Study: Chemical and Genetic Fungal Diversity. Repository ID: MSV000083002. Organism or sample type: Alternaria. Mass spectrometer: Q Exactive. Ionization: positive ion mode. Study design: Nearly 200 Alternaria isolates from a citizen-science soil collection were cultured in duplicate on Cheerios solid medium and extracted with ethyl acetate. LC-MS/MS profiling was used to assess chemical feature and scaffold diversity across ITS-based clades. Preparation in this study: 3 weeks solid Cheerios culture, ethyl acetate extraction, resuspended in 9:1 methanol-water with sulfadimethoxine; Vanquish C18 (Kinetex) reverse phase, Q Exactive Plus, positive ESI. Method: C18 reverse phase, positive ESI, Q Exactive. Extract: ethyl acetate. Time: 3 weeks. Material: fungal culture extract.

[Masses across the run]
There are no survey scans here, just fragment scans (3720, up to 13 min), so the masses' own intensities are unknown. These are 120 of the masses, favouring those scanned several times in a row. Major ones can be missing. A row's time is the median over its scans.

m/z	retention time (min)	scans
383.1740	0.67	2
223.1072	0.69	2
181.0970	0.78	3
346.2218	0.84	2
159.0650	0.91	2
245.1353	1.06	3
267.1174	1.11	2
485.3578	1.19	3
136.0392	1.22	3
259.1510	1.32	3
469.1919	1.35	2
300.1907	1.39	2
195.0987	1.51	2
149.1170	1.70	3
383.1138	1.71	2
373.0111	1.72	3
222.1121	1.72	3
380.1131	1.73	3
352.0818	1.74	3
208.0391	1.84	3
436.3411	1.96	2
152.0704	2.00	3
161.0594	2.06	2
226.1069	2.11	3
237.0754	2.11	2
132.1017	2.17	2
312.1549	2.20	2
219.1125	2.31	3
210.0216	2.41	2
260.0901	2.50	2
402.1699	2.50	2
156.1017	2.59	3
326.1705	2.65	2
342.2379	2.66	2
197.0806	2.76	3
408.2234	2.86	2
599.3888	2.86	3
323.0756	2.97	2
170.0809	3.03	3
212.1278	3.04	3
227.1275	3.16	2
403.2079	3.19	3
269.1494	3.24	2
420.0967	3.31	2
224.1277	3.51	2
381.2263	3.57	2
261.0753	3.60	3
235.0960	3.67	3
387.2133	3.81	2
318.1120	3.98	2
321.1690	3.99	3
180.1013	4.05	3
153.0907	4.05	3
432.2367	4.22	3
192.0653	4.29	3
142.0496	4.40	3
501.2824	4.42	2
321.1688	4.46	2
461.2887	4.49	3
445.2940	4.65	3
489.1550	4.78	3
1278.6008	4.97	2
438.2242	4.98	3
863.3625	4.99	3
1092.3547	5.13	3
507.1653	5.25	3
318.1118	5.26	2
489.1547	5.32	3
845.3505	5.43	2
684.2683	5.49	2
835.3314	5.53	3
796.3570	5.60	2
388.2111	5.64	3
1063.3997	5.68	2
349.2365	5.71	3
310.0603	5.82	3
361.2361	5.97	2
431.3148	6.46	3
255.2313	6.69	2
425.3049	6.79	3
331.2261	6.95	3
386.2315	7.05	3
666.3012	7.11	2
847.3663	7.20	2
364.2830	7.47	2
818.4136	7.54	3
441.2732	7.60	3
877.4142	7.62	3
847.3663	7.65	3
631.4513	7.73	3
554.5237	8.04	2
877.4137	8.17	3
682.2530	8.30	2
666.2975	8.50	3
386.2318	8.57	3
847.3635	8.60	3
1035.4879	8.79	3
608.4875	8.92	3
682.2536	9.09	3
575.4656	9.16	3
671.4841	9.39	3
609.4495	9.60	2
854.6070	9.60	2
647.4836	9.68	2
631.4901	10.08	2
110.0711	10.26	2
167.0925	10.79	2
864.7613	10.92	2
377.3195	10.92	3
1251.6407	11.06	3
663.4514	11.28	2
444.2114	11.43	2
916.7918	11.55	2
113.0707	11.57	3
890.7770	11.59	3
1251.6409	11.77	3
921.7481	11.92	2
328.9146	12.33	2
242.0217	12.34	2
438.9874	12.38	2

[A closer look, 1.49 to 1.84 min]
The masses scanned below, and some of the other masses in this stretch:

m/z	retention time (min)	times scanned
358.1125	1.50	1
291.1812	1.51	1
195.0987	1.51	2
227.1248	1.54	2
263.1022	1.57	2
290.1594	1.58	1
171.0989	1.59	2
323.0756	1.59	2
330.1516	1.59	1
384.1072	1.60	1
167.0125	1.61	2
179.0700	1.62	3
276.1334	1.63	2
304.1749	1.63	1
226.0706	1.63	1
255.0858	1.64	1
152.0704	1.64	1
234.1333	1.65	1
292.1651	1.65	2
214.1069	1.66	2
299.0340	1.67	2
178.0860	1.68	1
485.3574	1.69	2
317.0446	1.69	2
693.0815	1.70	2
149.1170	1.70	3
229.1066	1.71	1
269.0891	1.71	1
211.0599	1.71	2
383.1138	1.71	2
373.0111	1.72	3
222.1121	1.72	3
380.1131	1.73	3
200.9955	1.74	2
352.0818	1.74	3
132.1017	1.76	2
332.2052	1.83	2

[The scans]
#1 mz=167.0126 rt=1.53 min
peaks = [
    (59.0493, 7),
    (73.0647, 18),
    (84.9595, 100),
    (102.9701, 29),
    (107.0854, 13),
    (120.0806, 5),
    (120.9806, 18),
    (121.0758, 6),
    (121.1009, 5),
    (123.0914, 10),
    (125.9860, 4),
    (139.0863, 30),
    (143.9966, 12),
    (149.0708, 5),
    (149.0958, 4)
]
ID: Likely inorganic or metal-containing ion. A better scan would help confirm this.

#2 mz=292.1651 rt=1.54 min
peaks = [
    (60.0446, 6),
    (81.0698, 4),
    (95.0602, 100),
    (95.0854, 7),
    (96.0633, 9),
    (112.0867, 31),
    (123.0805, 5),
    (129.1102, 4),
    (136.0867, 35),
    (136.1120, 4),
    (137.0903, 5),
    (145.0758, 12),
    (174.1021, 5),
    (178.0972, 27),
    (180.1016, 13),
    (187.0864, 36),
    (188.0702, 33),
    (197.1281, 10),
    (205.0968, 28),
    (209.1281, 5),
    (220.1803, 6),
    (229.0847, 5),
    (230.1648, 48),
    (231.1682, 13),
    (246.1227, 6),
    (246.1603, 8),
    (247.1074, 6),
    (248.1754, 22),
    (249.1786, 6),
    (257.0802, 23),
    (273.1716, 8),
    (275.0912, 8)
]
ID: Likely formula C15H21N3O3 ([M+H]+, ion C15H22N3O3+).
Peaks: 248.1754 C14H22N3O+; 247.1074 C13H15N2O3+; 246.1603 C14H20N3O+; 246.1227 C13H16N3O2+; 230.1648 C14H20N3+; 220.1803 C13H22N3+; 209.1281 C11H17N2O2+; 205.0968 C11H13N2O2+; 197.1281 C10H17N2O2+; 188.0702 C11H10NO2+; 187.0864 C11H11N2O+; 180.1016 C10H14NO2+; 178.0972 C9H12N3O+; 174.1021 C10H12N3+; 145.0758 C9H9N2+; 136.1120 C9H14N+; 136.0867 C7H10N3+; 123.0805 C8H11O+; 112.0867 C5H10N3+; 95.0854 C7H11+; 95.0602 C5H7N2+; 81.0698 C6H9+; 60.0446 C2H6NO+

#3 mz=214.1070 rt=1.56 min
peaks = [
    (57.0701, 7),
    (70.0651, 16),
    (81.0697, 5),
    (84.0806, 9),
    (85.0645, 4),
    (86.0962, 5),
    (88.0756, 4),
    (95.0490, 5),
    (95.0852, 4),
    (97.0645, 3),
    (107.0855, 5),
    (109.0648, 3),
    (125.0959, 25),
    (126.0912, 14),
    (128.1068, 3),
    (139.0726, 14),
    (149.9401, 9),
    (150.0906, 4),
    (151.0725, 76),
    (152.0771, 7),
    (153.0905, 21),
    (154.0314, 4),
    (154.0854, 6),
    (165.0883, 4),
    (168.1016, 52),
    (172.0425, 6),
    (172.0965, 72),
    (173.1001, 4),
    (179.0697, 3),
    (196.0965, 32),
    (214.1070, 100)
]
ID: The ion is C10H16NO4+.
Peaks: 214.1070 C10H16NO4+ precursor; 196.0965 C10H14NO3+; 179.0697 C10H11O3+; 172.0965 C8H14NO3+; 168.1016 C9H14NO2+; 154.0854 C8H12NO2+; 153.0905 C9H13O2+; 150.0906 C9H12NO+; 128.1068 C7H14NO+; 126.0912 C7H12NO+; 125.0959 C8H13O+; 109.0648 C7H9O+; 107.0855 C8H11+; 97.0645 C6H9O+; 95.0852 C7H11+; 95.0490 C6H7O+; 88.0756 C4H10NO+; 86.0962 C5H12N+; 85.0645 C5H9O+; 84.0806 C5H10N+; 81.0697 C6H9+; 70.0651 C4H8N+; 57.0701 C4H9+

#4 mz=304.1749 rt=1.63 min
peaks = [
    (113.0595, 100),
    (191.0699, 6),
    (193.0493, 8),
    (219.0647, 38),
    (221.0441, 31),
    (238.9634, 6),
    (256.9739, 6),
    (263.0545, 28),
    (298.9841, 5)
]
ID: Likely formula C14H22O6 ([M+NH4]+, ion C14H26NO6+).
Peaks: 191.0699 C11H11O3+; 113.0595 C6H9O2+
Candidates for C14H22O6 [M+NH4]+, with the chance of each: 51% C=C(C)C(=O)OCCOCCOCCOC(=O)C(=C)C; 49% something else

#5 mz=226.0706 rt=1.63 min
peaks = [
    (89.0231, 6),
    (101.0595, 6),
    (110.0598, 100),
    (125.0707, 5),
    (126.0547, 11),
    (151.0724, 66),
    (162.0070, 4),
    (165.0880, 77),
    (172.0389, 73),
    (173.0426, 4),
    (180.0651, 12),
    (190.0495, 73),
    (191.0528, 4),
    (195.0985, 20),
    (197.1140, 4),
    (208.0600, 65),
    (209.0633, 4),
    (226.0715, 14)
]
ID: Likely formula C10H11NO5 ([M+H]+, ion C10H12NO5+).
Peaks: 226.0715 C10H12NO5+ precursor; 208.0600 C10H10NO4+; 190.0495 C10H8NO3+; 180.0651 C9H10NO3+; 172.0389 C10H6NO2+; 126.0547 C6H8NO2+; 110.0598 C6H8NO+; 101.0595 C5H9O2+; 89.0231 C3H5O3+
Candidates for C10H11NO5 [M+H]+, with the chance of each: 7% O=C(O)CC(O)C(=O)Nc1ccccc1O (in silico); 3% O=C(CC(O)C(=O)O)Nc1ccccc1O (in silico); 90% something else

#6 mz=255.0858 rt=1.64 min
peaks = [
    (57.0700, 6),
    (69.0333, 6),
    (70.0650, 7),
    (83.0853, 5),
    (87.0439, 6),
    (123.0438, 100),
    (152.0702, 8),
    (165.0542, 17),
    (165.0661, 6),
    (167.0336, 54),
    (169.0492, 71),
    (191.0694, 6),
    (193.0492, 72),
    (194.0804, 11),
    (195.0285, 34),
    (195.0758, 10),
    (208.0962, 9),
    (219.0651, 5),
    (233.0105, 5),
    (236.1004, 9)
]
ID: Likely formula C12H14O6 ([M+H]+, ion C12H15O6+).
Peaks: 219.0651 C12H11O4+; 195.0285 C9H7O5+; 193.0492 C10H9O4+; 191.0694 C11H11O3+; 169.0492 C8H9O4+; 167.0336 C8H7O4+; 165.0542 C9H9O3+; 123.0438 C7H7O2+; 87.0439 C4H7O2+; 83.0853 C6H11+; 69.0333 C4H5O+; 57.0700 C4H9+
Candidates for C12H14O6 [M+H]+, with the chance of each: 11% CC(O)CC(=O)c1c(O)cc(O)cc1CC(=O)O (in silico); 89% something else

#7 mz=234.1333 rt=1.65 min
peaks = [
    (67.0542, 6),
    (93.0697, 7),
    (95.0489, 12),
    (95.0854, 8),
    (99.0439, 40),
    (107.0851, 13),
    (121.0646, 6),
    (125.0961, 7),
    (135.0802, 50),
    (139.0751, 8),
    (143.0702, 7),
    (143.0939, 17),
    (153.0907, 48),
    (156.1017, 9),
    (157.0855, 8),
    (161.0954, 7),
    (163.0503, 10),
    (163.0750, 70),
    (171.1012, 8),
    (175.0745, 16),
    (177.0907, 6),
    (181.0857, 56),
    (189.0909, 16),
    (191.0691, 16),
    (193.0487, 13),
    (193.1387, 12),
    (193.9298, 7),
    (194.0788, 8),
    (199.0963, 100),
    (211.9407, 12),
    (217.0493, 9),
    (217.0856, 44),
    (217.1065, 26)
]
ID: Likely formula C10H16O5 ([M+NH4]+, ion C10H20NO5+).
Peaks: 217.1065 C10H17O5+; 199.0963 C10H15O4+; 181.0857 C10H13O3+; 171.1012 C9H15O3+; 163.0750 C10H11O2+; 157.0855 C8H13O3+; 156.1017 C8H14NO2+; 153.0907 C9H13O2+; 143.0702 C7H11O3+; 139.0751 C8H11O2+; 135.0802 C9H11O+; 125.0961 C8H13O+; 121.0646 C8H9O+; 107.0851 C8H11+; 99.0439 C5H7O2+; 95.0854 C7H11+; 95.0489 C6H7O+; 93.0697 C7H9+; 67.0542 C5H7+

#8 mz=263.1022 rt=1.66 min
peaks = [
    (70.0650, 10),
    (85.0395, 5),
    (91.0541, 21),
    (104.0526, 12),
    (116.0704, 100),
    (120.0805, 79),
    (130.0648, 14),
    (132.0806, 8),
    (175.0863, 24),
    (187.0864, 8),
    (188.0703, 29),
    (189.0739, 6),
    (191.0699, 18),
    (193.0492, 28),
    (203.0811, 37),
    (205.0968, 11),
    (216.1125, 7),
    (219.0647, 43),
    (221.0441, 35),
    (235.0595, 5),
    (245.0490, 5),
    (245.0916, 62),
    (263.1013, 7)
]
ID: [M+H]+ of C13H14N2O4; a weak lead is O=C(O)CC1NC(=O)C(Cc2ccccc2)NC1=O or something close to it.
Peaks: 263.1013 C13H15N2O4+ precursor; 245.0916 C13H13N2O3+; 219.0647 C12H11O4+; 205.0968 C11H13N2O2+; 203.0811 C11H11N2O2+; 193.0492 C10H9O4+; 191.0699 C11H11O3+; 188.0703 C11H10NO2+; 187.0864 C11H11N2O+; 175.0863 C10H11N2O+; 132.0806 C9H10N+; 130.0648 C9H8N+; 120.0805 C8H10N+; 116.0704 C5H10NO2+; 91.0541 C7H7+; 85.0395 C3H5N2O+; 70.0650 C4H8N+

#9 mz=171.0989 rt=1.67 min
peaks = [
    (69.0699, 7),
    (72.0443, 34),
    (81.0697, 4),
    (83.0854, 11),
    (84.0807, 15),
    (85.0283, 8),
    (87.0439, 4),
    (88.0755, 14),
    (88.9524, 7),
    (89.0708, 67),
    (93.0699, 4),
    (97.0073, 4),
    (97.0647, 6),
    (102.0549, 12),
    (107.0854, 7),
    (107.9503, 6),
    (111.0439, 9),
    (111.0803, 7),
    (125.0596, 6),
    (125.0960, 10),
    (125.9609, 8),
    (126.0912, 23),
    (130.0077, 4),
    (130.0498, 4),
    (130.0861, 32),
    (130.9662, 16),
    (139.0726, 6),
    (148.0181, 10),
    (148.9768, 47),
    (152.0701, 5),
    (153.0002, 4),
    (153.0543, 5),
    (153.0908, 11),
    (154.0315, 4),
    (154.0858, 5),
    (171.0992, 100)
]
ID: Ion formula probably C12H12N+. What was isolated is the M+1 isotope of that ion.

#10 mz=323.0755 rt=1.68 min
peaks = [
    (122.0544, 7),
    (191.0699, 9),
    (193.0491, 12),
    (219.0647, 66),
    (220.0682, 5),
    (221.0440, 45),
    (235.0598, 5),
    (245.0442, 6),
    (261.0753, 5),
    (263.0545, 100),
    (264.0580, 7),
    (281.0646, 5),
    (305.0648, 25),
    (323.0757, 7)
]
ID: Likely formula C15H14O8 ([M+H]+, ion C15H15O8+).
Peaks: 323.0757 C15H15O8+ precursor; 305.0648 C15H13O7+; 281.0646 C13H13O7+; 263.0545 C13H11O6+; 261.0753 C14H13O5+; 245.0442 C13H9O5+; 235.0598 C12H11O5+; 221.0440 C11H9O5+; 219.0647 C12H11O4+; 193.0491 C10H9O4+; 191.0699 C11H11O3+
Candidates for C15H14O8 [M+H]+, with the chance of each: 16% COc1cc(O)c(C(=O)O)c(C2=CC(=O)OC2(C)CC(=O)O)c1; 4% COc1cc(O)c2c(c1)C1(CC(=O)OC1(C)CC(=O)O)OC2=O; 4% COc1cc(O)c2c(c1)C1(CC(=O)O)OC(=O)CC1(C)OC2=O; 76% something else

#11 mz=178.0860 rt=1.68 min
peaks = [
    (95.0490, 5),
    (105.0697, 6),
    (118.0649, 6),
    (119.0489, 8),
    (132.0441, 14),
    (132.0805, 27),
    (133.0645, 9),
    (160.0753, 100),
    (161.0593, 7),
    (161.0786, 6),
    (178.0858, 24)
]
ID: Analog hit: N-Methylanthranilic Acid | CNc1ccccc1C(=O)O | [M+H]+ | delta +26.0157 | +C2H2. Formula C10H11NO2, [M+H]+. The scaffold is a hypothesis.
Peaks: 178.0858 C10H12NO2+ precursor; 160.0753 C10H10NO+; 133.0645 C9H9O+; 132.0805 C9H10N+; 132.0441 C8H6NO+; 105.0697 C8H9+; 95.0490 C6H7O+

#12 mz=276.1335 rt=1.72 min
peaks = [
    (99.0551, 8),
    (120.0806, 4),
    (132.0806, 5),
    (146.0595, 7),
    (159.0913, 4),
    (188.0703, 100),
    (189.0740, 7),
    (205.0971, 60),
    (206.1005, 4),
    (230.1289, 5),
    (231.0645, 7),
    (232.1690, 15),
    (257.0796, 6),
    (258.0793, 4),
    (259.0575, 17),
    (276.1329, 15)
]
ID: [M+H]+ of C14H17N3O3; probably Alanyl-tryptophan, CC(N)C(=O)NC(Cc1c[nH]c2ccccc12)C(=O)O or a near isomer. Likely class: Carboxylic acids and derivatives.
Peaks: 276.1329 C14H18N3O3+ precursor; 230.1289 C13H16N3O+; 205.0971 C11H13N2O2+; 188.0703 C11H10NO2+; 159.0913 C10H11N2+; 146.0595 C9H8NO+; 132.0806 C9H10N+; 120.0806 C8H10N+; 99.0551 C4H7N2O+

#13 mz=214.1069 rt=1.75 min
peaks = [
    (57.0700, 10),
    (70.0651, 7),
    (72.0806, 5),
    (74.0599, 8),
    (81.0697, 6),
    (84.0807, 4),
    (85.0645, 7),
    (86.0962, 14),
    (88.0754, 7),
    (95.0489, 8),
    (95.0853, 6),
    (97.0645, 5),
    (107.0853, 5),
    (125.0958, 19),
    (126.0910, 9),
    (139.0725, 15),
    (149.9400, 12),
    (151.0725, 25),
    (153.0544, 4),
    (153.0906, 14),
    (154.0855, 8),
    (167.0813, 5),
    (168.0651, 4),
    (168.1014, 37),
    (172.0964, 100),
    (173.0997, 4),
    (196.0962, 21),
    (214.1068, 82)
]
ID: The ion is C10H16NO4+.
Peaks: 214.1068 C10H16NO4+ precursor; 196.0962 C10H14NO3+; 172.0964 C8H14NO3+; 168.1014 C9H14NO2+; 168.0651 C8H10NO3+; 154.0855 C8H12NO2+; 153.0906 C9H13O2+; 153.0544 C8H9O3+; 126.0910 C7H12NO+; 125.0958 C8H13O+; 107.0853 C8H11+; 97.0645 C6H9O+; 95.0853 C7H11+; 95.0489 C6H7O+; 88.0754 C4H10NO+; 86.0962 C5H12N+; 85.0645 C5H9O+; 84.0807 C5H10N+; 81.0697 C6H9+; 74.0599 C3H8NO+; 72.0806 C4H10N+; 70.0651 C4H8N+; 57.0700 C4H9+

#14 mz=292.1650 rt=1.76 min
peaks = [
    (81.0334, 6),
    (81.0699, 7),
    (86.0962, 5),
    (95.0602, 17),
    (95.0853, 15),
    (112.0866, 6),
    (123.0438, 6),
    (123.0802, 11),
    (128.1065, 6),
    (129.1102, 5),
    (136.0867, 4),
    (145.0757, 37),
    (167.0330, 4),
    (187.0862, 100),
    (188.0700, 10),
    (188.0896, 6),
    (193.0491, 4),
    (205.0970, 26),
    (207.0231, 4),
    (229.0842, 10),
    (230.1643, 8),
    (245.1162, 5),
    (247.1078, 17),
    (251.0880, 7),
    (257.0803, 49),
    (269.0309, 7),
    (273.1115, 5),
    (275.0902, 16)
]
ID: The ion is C15H22N3O3+. A better scan would help confirm this.
Peaks: 247.1078 C13H15N2O3+; 230.1643 C14H20N3+; 205.0970 C11H13N2O2+; 188.0700 C11H10NO2+; 187.0862 C11H11N2O+; 145.0757 C9H9N2+; 136.0867 C7H10N3+; 128.1065 C7H14NO+; 123.0802 C8H11O+; 123.0438 C7H7O2+; 112.0866 C5H10N3+; 95.0853 C7H11+; 95.0602 C5H7N2+; 86.0962 C5H12N+; 81.0699 C6H9+; 81.0334 C5H5O+

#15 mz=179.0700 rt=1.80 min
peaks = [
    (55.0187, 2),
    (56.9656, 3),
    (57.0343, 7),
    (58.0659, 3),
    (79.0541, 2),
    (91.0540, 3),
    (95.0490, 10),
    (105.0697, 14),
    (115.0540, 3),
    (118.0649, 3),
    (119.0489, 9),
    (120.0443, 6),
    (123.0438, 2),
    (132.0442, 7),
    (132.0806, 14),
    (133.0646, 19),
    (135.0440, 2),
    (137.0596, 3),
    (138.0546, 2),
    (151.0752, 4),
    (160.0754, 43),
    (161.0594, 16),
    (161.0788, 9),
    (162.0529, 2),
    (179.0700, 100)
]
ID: Likely formula C10H10O3 ([M+H]+, ion C10H11O3+).

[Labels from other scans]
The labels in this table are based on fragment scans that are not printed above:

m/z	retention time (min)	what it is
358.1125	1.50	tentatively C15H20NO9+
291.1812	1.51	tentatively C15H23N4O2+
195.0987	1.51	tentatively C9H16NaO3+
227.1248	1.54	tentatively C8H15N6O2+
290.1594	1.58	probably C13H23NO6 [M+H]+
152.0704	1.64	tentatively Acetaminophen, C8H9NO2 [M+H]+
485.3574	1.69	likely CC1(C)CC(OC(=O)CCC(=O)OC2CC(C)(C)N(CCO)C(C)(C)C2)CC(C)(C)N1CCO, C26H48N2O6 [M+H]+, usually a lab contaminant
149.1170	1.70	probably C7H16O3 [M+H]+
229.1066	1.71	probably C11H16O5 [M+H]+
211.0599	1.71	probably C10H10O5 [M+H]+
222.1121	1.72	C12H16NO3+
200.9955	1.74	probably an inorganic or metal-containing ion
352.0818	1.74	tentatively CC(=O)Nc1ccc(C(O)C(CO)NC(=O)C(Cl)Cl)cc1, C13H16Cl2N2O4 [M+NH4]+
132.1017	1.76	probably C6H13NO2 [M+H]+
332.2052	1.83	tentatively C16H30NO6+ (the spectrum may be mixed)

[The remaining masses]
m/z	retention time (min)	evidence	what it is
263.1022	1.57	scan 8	tentatively O=C(O)CC1NC(=O)C(Cc2ccccc2)NC1=O or an isomer, C13H14N2O4 [M+H]+
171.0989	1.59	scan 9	perhaps an isotope peak of C12H12N+
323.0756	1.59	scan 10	probably C15H14O8 [M+H]+
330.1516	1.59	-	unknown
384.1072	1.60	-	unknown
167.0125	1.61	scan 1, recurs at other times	probably an inorganic or metal-containing ion (perhaps background, or a peak's tail)
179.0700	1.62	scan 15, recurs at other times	probably C10H10O3 [M+H]+ (perhaps background, or a peak's tail)
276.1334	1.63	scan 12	likely Alanyl-tryptophan or an isomer, C14H17N3O3 [M+H]+
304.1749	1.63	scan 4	probably C14H22O6 [M+NH4]+
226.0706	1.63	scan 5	probably C10H11NO5 [M+H]+
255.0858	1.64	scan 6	probably C12H14O6 [M+H]+
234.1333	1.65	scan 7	probably C10H16O5 [M+NH4]+
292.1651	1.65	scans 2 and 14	probably C15H21N3O3 [M+H]+
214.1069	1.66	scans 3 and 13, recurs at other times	C10H16NO4+ (perhaps background, or a peak's tail)
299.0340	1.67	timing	probably [M+H-2H2O]+ of the molecule that gives 352.0818 (tentatively CC(=O)Nc1ccc(C(O)C(CO)NC(=O)C(Cl)Cl)cc1)
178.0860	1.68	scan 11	probably C10H11NO2 [M+H]+
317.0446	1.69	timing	probably [M+H-H2O]+ of the molecule that gives 352.0818 (tentatively CC(=O)Nc1ccc(C(O)C(CO)NC(=O)C(Cl)Cl)cc1)
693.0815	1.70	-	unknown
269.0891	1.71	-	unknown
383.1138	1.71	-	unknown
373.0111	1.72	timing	probably [M+K]+ of the molecule that gives 352.0818 (tentatively CC(=O)Nc1ccc(C(O)C(CO)NC(=O)C(Cl)Cl)cc1)
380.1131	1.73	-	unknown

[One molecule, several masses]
- At 1.74 min, 4 masses probably come from one molecule, tentatively CC(=O)Nc1ccc(C(O)C(CO)NC(=O)C(Cl)Cl)cc1 (C13H16Cl2N2O4): 352.0818 [M+NH4]+, 373.0111 [M+K]+, 317.0446 [M+H-H2O]+ and 299.0340 [M+H-2H2O]+.